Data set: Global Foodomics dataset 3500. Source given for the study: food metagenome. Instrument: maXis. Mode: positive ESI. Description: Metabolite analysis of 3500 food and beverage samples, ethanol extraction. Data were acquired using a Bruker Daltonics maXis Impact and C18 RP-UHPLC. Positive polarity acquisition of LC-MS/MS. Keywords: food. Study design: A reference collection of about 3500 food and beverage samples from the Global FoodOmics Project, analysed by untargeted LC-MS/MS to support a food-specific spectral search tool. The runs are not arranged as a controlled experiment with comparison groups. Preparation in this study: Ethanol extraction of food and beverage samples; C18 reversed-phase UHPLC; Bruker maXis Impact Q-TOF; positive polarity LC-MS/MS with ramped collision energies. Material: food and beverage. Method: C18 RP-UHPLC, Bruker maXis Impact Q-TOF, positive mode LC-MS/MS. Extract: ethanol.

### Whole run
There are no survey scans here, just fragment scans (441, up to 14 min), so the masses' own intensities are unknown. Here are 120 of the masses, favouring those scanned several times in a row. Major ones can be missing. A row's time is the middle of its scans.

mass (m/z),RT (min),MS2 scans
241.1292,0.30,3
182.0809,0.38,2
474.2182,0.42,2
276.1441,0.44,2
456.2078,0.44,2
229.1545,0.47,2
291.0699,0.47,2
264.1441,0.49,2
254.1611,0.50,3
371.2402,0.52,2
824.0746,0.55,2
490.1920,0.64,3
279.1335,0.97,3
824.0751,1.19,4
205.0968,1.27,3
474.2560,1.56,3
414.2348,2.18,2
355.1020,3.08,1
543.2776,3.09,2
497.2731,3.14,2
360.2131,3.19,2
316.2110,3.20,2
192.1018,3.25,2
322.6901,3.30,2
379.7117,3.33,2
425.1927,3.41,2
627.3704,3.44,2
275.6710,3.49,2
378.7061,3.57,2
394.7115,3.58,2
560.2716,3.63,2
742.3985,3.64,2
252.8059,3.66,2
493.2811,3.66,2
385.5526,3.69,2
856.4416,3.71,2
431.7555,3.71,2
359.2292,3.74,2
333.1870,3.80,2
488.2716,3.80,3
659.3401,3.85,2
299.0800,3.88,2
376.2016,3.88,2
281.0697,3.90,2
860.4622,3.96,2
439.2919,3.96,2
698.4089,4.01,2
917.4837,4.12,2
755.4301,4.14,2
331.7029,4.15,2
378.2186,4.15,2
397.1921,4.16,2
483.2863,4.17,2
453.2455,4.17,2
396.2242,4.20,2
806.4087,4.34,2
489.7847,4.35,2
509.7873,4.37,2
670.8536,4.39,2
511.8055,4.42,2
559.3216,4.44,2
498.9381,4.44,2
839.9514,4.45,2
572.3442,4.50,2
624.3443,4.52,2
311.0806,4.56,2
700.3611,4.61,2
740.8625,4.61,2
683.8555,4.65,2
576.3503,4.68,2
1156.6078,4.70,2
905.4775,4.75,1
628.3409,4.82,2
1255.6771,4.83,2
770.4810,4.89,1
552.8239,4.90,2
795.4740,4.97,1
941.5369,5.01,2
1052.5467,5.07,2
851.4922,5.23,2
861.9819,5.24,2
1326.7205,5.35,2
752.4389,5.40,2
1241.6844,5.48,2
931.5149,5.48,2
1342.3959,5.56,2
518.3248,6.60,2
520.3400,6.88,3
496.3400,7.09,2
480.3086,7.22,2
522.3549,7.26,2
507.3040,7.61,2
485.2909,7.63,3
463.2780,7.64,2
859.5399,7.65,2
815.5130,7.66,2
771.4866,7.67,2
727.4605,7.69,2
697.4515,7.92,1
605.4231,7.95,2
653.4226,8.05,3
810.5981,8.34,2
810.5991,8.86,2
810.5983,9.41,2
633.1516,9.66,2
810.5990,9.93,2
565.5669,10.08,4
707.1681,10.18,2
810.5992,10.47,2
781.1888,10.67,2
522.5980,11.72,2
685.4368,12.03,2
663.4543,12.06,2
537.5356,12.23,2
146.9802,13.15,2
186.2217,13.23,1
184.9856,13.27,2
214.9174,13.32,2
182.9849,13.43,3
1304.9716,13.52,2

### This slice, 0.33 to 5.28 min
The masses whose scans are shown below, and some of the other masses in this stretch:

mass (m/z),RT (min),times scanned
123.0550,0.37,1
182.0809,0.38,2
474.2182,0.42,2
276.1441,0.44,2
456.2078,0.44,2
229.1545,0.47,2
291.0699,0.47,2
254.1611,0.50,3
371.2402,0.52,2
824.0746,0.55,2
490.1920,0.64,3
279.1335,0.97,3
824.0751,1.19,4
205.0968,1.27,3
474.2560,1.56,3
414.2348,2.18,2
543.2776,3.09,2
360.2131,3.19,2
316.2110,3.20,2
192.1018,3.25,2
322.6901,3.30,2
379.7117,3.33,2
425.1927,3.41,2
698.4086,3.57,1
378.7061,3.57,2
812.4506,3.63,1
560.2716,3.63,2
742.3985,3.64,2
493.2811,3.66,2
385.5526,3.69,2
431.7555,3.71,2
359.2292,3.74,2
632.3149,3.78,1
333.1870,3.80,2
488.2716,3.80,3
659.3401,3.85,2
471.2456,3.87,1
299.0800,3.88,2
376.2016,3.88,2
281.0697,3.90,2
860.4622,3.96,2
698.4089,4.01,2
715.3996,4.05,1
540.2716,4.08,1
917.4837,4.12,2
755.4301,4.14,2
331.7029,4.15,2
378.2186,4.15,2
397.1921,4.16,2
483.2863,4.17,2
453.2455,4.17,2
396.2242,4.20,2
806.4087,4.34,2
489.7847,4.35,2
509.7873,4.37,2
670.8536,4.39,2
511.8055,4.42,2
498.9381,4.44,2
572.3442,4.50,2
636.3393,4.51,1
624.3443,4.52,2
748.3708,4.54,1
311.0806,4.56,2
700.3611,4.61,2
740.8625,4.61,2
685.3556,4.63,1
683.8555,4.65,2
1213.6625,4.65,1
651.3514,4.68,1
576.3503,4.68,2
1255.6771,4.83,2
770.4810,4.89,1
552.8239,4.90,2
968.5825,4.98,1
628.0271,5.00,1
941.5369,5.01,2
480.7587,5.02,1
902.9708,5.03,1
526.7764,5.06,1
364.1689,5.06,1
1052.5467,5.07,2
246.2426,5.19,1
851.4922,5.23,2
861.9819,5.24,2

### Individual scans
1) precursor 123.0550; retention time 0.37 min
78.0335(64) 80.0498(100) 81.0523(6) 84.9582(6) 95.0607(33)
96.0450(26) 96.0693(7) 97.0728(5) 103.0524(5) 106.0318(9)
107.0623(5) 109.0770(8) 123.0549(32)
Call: Likely formula C6H6N2O ([M+H]+, ion C6H7N2O+). Estimated probability 0.98. Likely class: Pyridines and derivatives.
Assigned peaks: 123.0549 = C6H7N2O+ precursor; 96.0450 = C5H6NO+ loss of HCN; 95.0607 = C5H7N2+ loss of CO; 80.0498 = C5H6N+ loss of HNCO; 78.0335 = C5H4N+ loss of CH3NO
Structure candidates for C6H6N2O [M+H]+, most likely first: 0.19 4H-pyridine-4-carboxamide, NC(=O)C1C=C=NC=C1; 0.15 Nicotinamide, NC(=O)c1cccnc1; 0.66 something else

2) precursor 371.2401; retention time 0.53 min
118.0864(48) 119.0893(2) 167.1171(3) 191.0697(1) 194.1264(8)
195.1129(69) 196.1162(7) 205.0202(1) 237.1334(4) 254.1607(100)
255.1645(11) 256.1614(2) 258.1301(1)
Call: Small ions: 118.0864 C5H12NO2+. No confident formula. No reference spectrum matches.

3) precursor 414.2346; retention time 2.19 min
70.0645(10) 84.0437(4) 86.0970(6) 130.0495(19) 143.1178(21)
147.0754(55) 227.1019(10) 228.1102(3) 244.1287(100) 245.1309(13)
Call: Likely formula C18H31N5O6 ([M+H]+, ion C18H32N5O6+). Estimated probability 0.98.
Assigned peaks: 244.1287 = C10H18N3O4+ loss of C8H14N2O2; 227.1019 = C10H15N2O4+ loss of C8H17N3O2; 147.0754 = C5H11N2O3+; 143.1178 = C7H15N2O+; 130.0495 = C5H8NO3+; 86.0970 = C5H12N+; 84.0437 = C4H6NO+; 70.0645 = C4H8N+
Structure candidates for C18H31N5O6 [M+H]+, most likely first: 0.06 CC(C)CC(NC(=O)CN)C(=O)N1CCCC1C(=O)NC(CCC(N)=O)C(=O)O (in silico); 0.05 CCC(C)C(NC(=O)CN)C(=O)N1CCCC1C(=O)NC(CCC(N)=O)C(=O)O (in silico); 0.89 something else

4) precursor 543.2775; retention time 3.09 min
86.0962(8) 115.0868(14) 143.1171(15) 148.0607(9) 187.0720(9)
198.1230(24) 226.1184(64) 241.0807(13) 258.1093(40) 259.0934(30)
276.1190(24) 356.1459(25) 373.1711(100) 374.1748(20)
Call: Likely formula C23H38N6O9 ([M+H]+, ion C23H39N6O9+). Estimated probability 0.93.
Assigned peaks: 373.1711 = C15H25N4O7+ loss of C8H14N2O2; 276.1190 = C10H18N3O6+; 241.0807 = C10H13N2O5+; 226.1184 = C10H16N3O3+; 198.1230 = C9H16N3O2+; 143.1171 = C7H15N2O+; 115.0868 = C5H11N2O+; 86.0962 = C5H12N+

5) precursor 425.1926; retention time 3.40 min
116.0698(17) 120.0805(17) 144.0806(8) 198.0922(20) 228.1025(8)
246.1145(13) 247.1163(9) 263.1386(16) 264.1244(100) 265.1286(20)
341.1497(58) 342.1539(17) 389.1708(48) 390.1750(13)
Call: Likely formula C20H28N2O8 ([M+H]+, ion C20H29N2O8+). Estimated probability 0.99. Likely class: Carboxylic acids and derivatives.
Assigned peaks: 389.1708 = C20H25N2O6+ loss of 2 H2O; 341.1497 = C19H21N2O4+; 264.1244 = C17H16N2O+•; 263.1386 = C14H19N2O3+ loss of C6H10O5; 247.1163 = C11H19O6+ loss of C9H10N2O2; 246.1145 = C17H14N2+•; 228.1025 = C14H14NO2+ loss of C6H15NO6; 144.0806 = C10H10N+; 120.0805 = C8H10N+; 116.0698 = C5H10NO2+
Structure candidates for C20H28N2O8 [M+H]+, most likely first: 0.19 O=C(CNC(Cc1ccccc1)C(=O)N1CCCC1C(=O)O)C(O)C(O)C(O)CO (in silico); 0.04 O=C(O)C1CCCN1C(=O)C(Cc1ccccc1)NCC1(O)OC(CO)C(O)C1O (in silico); 0.77 something else

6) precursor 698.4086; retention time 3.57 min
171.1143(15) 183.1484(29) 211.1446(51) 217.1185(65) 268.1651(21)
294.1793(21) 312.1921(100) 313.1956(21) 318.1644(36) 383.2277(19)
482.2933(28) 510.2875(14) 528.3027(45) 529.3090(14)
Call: Likely formula C32H55N7O10 ([M+H]+, ion C32H56N7O10+). Estimated probability 0.99. Likely class: Polypeptides.
Assigned peaks: 510.2875 = C19H40N7O9+ loss of C13H16O; 318.1644 = C13H24N3O6+; 268.1651 = C13H22N3O3+; 211.1446 = C11H19N2O2+; 183.1484 = C10H19N2O+

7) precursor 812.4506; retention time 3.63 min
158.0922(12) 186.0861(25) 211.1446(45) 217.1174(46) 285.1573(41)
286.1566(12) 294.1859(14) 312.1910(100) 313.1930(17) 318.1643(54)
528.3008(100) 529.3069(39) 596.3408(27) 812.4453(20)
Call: Likely formula C36H61N9O12 ([M+H]+, ion C36H62N9O12+). Estimated probability 0.79.
Assigned peaks: 812.4453 = C36H62N9O12+ precursor; 294.1859 = C20H24NO+; 285.1573 = C13H17N8+; 217.1174 = C9H17N2O4+; 211.1446 = C11H19N2O2+; 186.0861 = C7H12N3O3+; 158.0922 = C6H12N3O2+

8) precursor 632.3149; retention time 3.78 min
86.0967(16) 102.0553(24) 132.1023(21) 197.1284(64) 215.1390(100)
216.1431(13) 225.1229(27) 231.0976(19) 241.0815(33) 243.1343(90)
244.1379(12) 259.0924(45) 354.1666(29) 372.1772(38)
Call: Likely formula C27H45N5O12 ([M+H]+, ion C27H46N5O12+). Estimated probability 0.99. Likely class: Carboxylic acids and derivatives.
Assigned peaks: 259.0924 = C10H15N2O6+; 243.1343 = C11H19N2O4+; 241.0815 = C10H13N2O5+; 231.0976 = C9H15N2O5+; 225.1229 = C11H17N2O3+; 215.1390 = C10H19N2O3+; 197.1284 = C10H17N2O2+; 132.1023 = C6H14NO2+; 102.0553 = C4H8NO2+; 86.0967 = C5H12N+

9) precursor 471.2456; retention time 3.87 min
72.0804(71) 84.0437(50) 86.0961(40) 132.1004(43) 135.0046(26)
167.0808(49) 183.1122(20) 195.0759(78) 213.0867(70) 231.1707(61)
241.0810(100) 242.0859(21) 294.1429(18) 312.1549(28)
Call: Best ion formula, uncertain: C21H35N4O8+. Another ion of the same compound would help confirm this. Estimated probability 0.86.
Assigned peaks: 312.1549 = C14H22N3O5+ loss of C7H13NO3; 294.1429 = C14H20N3O4+ loss of C7H15NO4; 241.0810 = C10H13N2O5+; 231.1707 = C11H23N2O3+; 213.0867 = C9H13N2O4+; 195.0759 = C9H11N2O3+; 183.1122 = C9H15N2O2+; 167.0808 = C8H11N2O2+; 86.0961 = C5H12N+; 84.0437 = C4H6NO+; 72.0804 = C4H10N+

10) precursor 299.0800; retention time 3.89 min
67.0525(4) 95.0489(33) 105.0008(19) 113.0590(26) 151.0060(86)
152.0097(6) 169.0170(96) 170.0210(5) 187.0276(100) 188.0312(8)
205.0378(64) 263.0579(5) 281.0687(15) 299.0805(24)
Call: Reads as calcium adduct ion (CaC12H19O6+). Estimated probability 0.54.

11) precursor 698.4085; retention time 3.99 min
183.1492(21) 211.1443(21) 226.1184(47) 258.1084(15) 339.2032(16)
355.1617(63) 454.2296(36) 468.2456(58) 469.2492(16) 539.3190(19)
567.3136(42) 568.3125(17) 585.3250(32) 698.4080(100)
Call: Likely formula C32H55N7O10 ([M+H]+, ion C32H56N7O10+). Estimated probability 0.97. Likely class: Carboxylic acids and derivatives.
Assigned peaks: 698.4080 = C32H56N7O10+ precursor; 468.2456 = C21H34N5O7+; 454.2296 = C20H32N5O7+; 355.1617 = C15H23N4O6+; 339.2032 = C16H27N4O4+; 226.1184 = C10H16N3O3+; 211.1443 = C11H19N2O2+; 183.1492 = C10H19N2O+

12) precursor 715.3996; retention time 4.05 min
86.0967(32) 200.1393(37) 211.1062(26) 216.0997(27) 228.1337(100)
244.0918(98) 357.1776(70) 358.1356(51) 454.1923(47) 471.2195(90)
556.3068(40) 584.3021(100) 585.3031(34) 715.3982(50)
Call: Likely formula C31H54N8O11 ([M+H]+, ion C31H55N8O11+). Estimated probability 0.98.
Assigned peaks: 715.3982 = C31H55N8O11+ precursor; 556.3068 = C24H42N7O8+ loss of C7H13NO3; 454.1923 = C19H28N5O8+; 244.0918 = C9H14N3O5+; 228.1337 = C10H18N3O3+; 216.0997 = C9H10N7+; 200.1393 = C9H18N3O2+; 86.0967 = C5H12N+

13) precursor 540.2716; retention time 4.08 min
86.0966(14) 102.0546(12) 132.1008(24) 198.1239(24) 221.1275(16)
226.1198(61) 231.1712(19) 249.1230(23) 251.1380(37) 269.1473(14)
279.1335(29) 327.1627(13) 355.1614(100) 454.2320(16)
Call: Small ions: 102.0546 C4H8NO2+, 86.0966 C5H12N+. No confident formula. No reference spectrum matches.

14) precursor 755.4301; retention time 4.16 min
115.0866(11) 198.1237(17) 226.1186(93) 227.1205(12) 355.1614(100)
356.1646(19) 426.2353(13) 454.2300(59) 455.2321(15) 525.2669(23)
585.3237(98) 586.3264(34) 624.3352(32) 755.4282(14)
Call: Likely formula C34H58N8O11 ([M+H]+, ion C34H59N8O11+). Estimated probability 0.91.
Assigned peaks: 755.4282 = C34H59N8O11+ precursor; 226.1186 = C10H16N3O3+; 198.1237 = C9H16N3O2+; 115.0866 = C5H11N2O+

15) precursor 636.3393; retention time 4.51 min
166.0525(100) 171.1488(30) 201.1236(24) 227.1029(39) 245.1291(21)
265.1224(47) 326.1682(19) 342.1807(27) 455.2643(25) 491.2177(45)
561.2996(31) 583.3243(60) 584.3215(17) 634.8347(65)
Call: No confident formula. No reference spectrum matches.

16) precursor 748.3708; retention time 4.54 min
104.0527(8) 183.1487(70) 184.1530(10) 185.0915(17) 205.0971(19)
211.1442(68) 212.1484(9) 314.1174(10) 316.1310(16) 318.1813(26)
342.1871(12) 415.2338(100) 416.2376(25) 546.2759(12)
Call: [M+H]+ of C35H53N7O9S; a weak lead is CSCCC(NC(=O)C(NC(=O)C(N)C(C)O)C(C)O)C(=O)N1CCCC1C(=O)NC(CC(C)C)C(=O)NC(Cc1c[nH]c2ccccc12)C(=O)O or something close to it. Estimated probability 0.56.
Assigned peaks: 318.1813 = C17H24N3O3+; 211.1442 = C11H19N2O2+; 205.0971 = C11H13N2O2+; 185.0915 = C8H13N2O3+; 183.1487 = C10H19N2O+; 104.0527 = C4H10NS+

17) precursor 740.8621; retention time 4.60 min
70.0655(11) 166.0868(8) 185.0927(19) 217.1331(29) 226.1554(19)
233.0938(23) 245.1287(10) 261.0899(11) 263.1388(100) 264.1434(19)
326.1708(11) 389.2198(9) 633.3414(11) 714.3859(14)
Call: Small ions: 166.0868 C9H12NO2+, 70.0655 C4H8N+. No confident formula. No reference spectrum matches.

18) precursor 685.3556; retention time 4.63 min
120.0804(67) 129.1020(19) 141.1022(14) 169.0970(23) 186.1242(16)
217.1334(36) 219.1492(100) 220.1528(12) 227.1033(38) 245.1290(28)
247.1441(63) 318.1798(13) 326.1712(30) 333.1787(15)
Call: Small ions: 141.1022 C7H13N2O+, 120.0804 C8H10N+. No confident formula. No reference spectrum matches.

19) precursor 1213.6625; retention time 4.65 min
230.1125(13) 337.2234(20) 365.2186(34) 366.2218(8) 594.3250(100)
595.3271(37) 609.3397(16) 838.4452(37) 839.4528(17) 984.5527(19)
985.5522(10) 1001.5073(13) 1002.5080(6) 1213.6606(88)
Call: Best ion formula, uncertain: C61H89N12O14+. Estimated probability 0.83.
Assigned peaks: 1213.6606 = C61H89N12O14+ precursor; 230.1125 = C9H16N3O4+

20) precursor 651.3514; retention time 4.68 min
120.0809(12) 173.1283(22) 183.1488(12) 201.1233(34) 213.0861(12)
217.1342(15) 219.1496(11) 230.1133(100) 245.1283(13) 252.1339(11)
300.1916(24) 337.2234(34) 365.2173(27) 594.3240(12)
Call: Small ions: 120.0809 C8H10N+. No confident formula. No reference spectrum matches.

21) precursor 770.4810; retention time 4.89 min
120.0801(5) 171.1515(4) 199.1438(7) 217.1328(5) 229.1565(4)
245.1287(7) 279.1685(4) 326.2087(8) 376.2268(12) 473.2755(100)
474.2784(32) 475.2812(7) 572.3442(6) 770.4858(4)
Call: Likely formula C40H63N7O8 ([M+H]+, ion C40H64N7O8+). Estimated probability 0.95. Likely class: Polypeptides.
Assigned peaks: 770.4858 = C40H64N7O8+ precursor; 572.3442 = C30H46N5O6+ loss of C10H18N2O2; 473.2755 = C25H37N4O5+; 376.2268 = C25H30NO2+; 245.1287 = C14H17N2O2+; 217.1328 = C13H17N2O+; 199.1438 = C10H19N2O2+; 120.0801 = C8H10N+
Structure candidates for C40H63N7O8 [M+H]+, most likely first: 0.15 CC(C)CC(NC(=O)C(Cc1ccccc1)NC(=O)C1CCCN1C(=O)C1CCCN1C(=O)C(NC(=O)C(NC(=O)C(N)C(C)C)C(C)C)C(C)C)C(=O)O (in silico); 0.85 something else

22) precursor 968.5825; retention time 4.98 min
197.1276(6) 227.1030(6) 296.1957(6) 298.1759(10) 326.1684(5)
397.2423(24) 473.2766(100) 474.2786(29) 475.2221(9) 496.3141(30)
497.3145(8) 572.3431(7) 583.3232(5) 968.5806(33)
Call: [M+H]+ of C49H77N9O11; a weak lead is CC(C)CC(NC(=O)C(Cc1ccccc1)NC(=O)C1CCCN1C(=O)C1CCCN1C(=O)C(NC(=O)C(NC(=O)C(NC(=O)C1CCCN1C(=O)C(N)C(C)O)C(C)C)C(C)C)C(C)C)C(=O)O or something close to it. Estimated probability 0.50. Likely class: Polypeptides.
Assigned peaks: 968.5806 = C49H78N9O11+ precursor; 296.1957 = C15H26N3O3+; 197.1276 = C10H17N2O2+
Structure candidates for C49H77N9O11 [M+H]+, most likely first: 0.38 CC(C)CC(NC(=O)C(Cc1ccccc1)NC(=O)C1CCCN1C(=O)C1CCCN1C(=O)C(NC(=O)C(NC(=O)C(NC(=O)C1CCCN1C(=O)C(N)C(C)O)C(C)C)C(C)C)C(C)C)C(=O)O; 0.62 something else

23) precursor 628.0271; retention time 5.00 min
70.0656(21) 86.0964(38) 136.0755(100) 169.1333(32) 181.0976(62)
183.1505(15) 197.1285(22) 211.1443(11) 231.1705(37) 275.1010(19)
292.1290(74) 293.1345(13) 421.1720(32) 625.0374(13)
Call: Small ions: 86.0964 C5H12N+, 70.0656 C4H8N+. No confident formula. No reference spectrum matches.

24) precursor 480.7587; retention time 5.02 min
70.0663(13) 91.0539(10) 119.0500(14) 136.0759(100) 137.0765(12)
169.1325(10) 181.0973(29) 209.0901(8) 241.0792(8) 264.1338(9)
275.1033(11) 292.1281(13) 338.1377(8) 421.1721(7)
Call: Small ions: 136.0759 C8H10NO+, 91.0539 C7H7+. No confident formula. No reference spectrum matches.

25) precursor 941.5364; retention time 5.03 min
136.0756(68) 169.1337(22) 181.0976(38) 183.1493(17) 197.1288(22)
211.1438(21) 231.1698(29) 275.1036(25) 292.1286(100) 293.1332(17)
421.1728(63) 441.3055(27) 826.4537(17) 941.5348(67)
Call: Small ions: 169.1337 C9H17N2O+. No confident formula. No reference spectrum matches.

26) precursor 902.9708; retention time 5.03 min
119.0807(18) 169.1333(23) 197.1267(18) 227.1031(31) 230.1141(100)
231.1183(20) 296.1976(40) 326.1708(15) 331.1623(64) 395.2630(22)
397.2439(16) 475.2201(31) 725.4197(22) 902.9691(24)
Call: Small ions: 119.0807 C4H11N2O2+. No confident formula. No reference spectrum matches.

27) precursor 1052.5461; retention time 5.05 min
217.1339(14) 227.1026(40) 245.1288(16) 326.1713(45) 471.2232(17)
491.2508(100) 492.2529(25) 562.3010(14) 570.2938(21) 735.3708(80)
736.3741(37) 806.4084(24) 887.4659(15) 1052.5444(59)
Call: [M+H]+ of C55H73N9O12; a weak lead is CC(NC(=O)C(NC(=O)C(N)Cc1ccccc1)C(C)C)C(=O)N1CCCC1C(=O)NC(Cc1ccccc1)C(=O)N1CCCC1C(=O)NC(CCC(=O)O)C(=O)NC(C(=O)NC(Cc1ccccc1)C(=O)O)C(C)C or something close to it. Estimated probability 0.67. Likely class: Carboxylic acids and derivatives.
Assigned peaks: 1052.5444 = C55H74N9O12+ precursor; 245.1288 = C14H17N2O2+; 217.1339 = C13H17N2O+

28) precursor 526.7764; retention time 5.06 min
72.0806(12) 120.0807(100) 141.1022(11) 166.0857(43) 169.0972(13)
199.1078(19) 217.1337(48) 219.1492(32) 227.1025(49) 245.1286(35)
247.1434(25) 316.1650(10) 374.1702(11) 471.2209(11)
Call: Small ions: 141.1022 C7H13N2O+, 120.0807 C8H10N+, 72.0806 C4H10N+. No confident formula. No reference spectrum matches.

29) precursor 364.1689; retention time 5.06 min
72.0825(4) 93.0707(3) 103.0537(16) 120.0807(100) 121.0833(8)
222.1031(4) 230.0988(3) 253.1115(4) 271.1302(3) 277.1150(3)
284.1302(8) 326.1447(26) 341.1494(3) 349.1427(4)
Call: Small ions: 120.0807 C8H10N+, 103.0537 C8H7+. Ranked ion formulas (unconfirmed): C18H26N3O3S+, score 0.18. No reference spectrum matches.

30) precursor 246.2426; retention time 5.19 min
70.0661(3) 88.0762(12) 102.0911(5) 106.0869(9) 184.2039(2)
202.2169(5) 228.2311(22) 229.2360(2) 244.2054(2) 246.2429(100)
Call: Ion formula C14H32NO2+; adduct and structure open. Estimated probability 1.00. Likely class: Fatty Acyls.
Assigned peaks: 246.2429 = C14H32NO2+ precursor; 228.2311 = C14H30NO+ loss of H2O; 202.2169 = C12H28NO+ loss of C2H4O

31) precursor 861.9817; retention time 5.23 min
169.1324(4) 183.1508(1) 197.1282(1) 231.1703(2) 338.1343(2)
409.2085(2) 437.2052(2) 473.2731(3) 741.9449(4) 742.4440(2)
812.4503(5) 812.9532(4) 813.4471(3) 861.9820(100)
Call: No confident formula. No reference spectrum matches.

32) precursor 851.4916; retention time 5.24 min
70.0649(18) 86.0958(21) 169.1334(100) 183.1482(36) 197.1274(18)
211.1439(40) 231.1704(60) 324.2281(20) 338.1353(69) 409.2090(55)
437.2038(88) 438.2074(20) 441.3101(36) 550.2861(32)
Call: Small ions: 86.0958 C5H12N+, 70.0649 C4H8N+. No confident formula. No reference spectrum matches.

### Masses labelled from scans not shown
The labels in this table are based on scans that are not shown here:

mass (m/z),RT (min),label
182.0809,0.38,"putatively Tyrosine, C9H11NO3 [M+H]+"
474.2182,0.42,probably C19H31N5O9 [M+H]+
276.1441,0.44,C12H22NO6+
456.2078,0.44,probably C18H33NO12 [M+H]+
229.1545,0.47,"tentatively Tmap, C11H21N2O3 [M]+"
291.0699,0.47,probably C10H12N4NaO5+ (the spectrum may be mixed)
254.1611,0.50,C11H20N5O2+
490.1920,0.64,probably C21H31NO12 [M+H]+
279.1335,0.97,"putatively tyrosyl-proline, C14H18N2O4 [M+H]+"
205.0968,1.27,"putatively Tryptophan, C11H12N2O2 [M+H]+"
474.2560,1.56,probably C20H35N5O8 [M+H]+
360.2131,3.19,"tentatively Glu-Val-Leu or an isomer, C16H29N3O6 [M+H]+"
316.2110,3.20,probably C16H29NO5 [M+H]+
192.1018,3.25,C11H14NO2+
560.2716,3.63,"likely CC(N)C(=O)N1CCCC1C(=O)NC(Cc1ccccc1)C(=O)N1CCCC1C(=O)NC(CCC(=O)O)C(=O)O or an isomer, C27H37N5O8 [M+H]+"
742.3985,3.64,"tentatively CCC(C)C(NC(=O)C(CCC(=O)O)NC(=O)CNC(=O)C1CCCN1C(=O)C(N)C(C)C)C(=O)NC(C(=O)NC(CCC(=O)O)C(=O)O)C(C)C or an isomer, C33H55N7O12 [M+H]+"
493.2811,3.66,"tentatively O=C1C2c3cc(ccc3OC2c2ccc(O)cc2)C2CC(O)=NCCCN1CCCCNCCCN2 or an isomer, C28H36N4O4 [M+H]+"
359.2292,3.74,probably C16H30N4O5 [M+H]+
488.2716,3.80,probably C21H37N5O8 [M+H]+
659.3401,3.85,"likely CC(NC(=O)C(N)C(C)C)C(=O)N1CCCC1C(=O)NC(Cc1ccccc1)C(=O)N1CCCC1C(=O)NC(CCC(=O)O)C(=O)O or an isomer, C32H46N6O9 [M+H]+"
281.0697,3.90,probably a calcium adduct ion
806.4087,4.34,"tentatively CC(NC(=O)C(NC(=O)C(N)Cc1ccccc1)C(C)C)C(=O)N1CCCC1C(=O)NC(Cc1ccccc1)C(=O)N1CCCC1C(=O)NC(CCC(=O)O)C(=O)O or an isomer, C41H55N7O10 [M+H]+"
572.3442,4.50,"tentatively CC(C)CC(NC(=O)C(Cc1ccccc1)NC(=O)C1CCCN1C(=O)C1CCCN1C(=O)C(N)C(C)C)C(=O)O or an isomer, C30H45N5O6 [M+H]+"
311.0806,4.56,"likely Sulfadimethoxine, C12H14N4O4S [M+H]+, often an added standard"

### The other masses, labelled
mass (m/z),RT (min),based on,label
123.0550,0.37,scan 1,probably C6H6N2O [M+H]+
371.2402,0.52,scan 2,unlabelled
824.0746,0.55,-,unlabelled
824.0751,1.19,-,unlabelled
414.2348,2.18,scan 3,probably C18H31N5O6 [M+H]+
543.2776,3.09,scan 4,probably C23H38N6O9 [M+H]+
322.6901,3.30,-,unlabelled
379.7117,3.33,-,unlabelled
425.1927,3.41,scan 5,probably C20H28N2O8 [M+H]+
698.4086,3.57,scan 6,probably C32H55N7O10 [M+H]+
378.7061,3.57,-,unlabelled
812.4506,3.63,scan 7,probably C36H61N9O12 [M+H]+
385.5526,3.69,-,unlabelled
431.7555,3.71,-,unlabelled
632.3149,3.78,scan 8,probably C27H45N5O12 [M+H]+
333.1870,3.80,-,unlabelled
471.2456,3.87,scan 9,tentatively C21H35N4O8+
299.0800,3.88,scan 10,probably a calcium adduct ion
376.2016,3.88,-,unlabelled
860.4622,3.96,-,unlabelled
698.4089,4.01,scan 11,probably C32H55N7O10 [M+H]+
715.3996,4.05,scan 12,probably C31H54N8O11 [M+H]+
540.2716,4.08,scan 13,unlabelled
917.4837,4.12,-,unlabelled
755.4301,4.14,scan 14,probably C34H58N8O11 [M+H]+
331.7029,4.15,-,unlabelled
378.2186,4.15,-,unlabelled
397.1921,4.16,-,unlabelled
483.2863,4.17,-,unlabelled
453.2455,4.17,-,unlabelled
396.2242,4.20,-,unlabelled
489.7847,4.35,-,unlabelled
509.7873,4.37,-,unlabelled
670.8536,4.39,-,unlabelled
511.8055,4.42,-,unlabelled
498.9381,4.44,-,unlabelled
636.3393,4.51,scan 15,unlabelled
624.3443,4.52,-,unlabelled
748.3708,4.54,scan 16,"tentatively CSCCC(NC(=O)C(NC(=O)C(N)C(C)O)C(C)O)C(=O)N1CCCC1C(=O)NC(CC(C)C)C(=O)NC(Cc1c[nH]c2ccccc12)C(=O)O or an isomer, C35H53N7O9S [M+H]+"
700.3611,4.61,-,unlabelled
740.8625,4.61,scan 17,unlabelled
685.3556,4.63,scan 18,unlabelled
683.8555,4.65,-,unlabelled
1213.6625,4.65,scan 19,tentatively C61H89N12O14+
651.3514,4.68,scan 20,unlabelled
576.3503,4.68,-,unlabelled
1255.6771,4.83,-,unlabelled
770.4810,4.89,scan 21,probably C40H63N7O8 [M+H]+
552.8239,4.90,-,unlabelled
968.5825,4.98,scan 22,"tentatively CC(C)CC(NC(=O)C(Cc1ccccc1)NC(=O)C1CCCN1C(=O)C1CCCN1C(=O)C(NC(=O)C(NC(=O)C(NC(=O)C1CCCN1C(=O)C(N)C(C)O)C(C)C)C(C)C)C(C)C)C(=O)O or an isomer, C49H77N9O11 [M+H]+"
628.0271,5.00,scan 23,unlabelled
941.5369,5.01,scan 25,unlabelled
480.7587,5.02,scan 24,unlabelled
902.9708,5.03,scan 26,unlabelled
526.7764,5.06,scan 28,unlabelled
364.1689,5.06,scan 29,unlabelled
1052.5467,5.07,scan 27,"tentatively CC(NC(=O)C(NC(=O)C(N)Cc1ccccc1)C(C)C)C(=O)N1CCCC1C(=O)NC(Cc1ccccc1)C(=O)N1CCCC1C(=O)NC(CCC(=O)O)C(=O)NC(C(=O)NC(Cc1ccccc1)C(=O)O)C(C)C or an isomer, C55H73N9O12 [M+H]+"
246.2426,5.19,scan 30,C14H32NO2+
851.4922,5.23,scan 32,unlabelled
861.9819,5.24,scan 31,unlabelled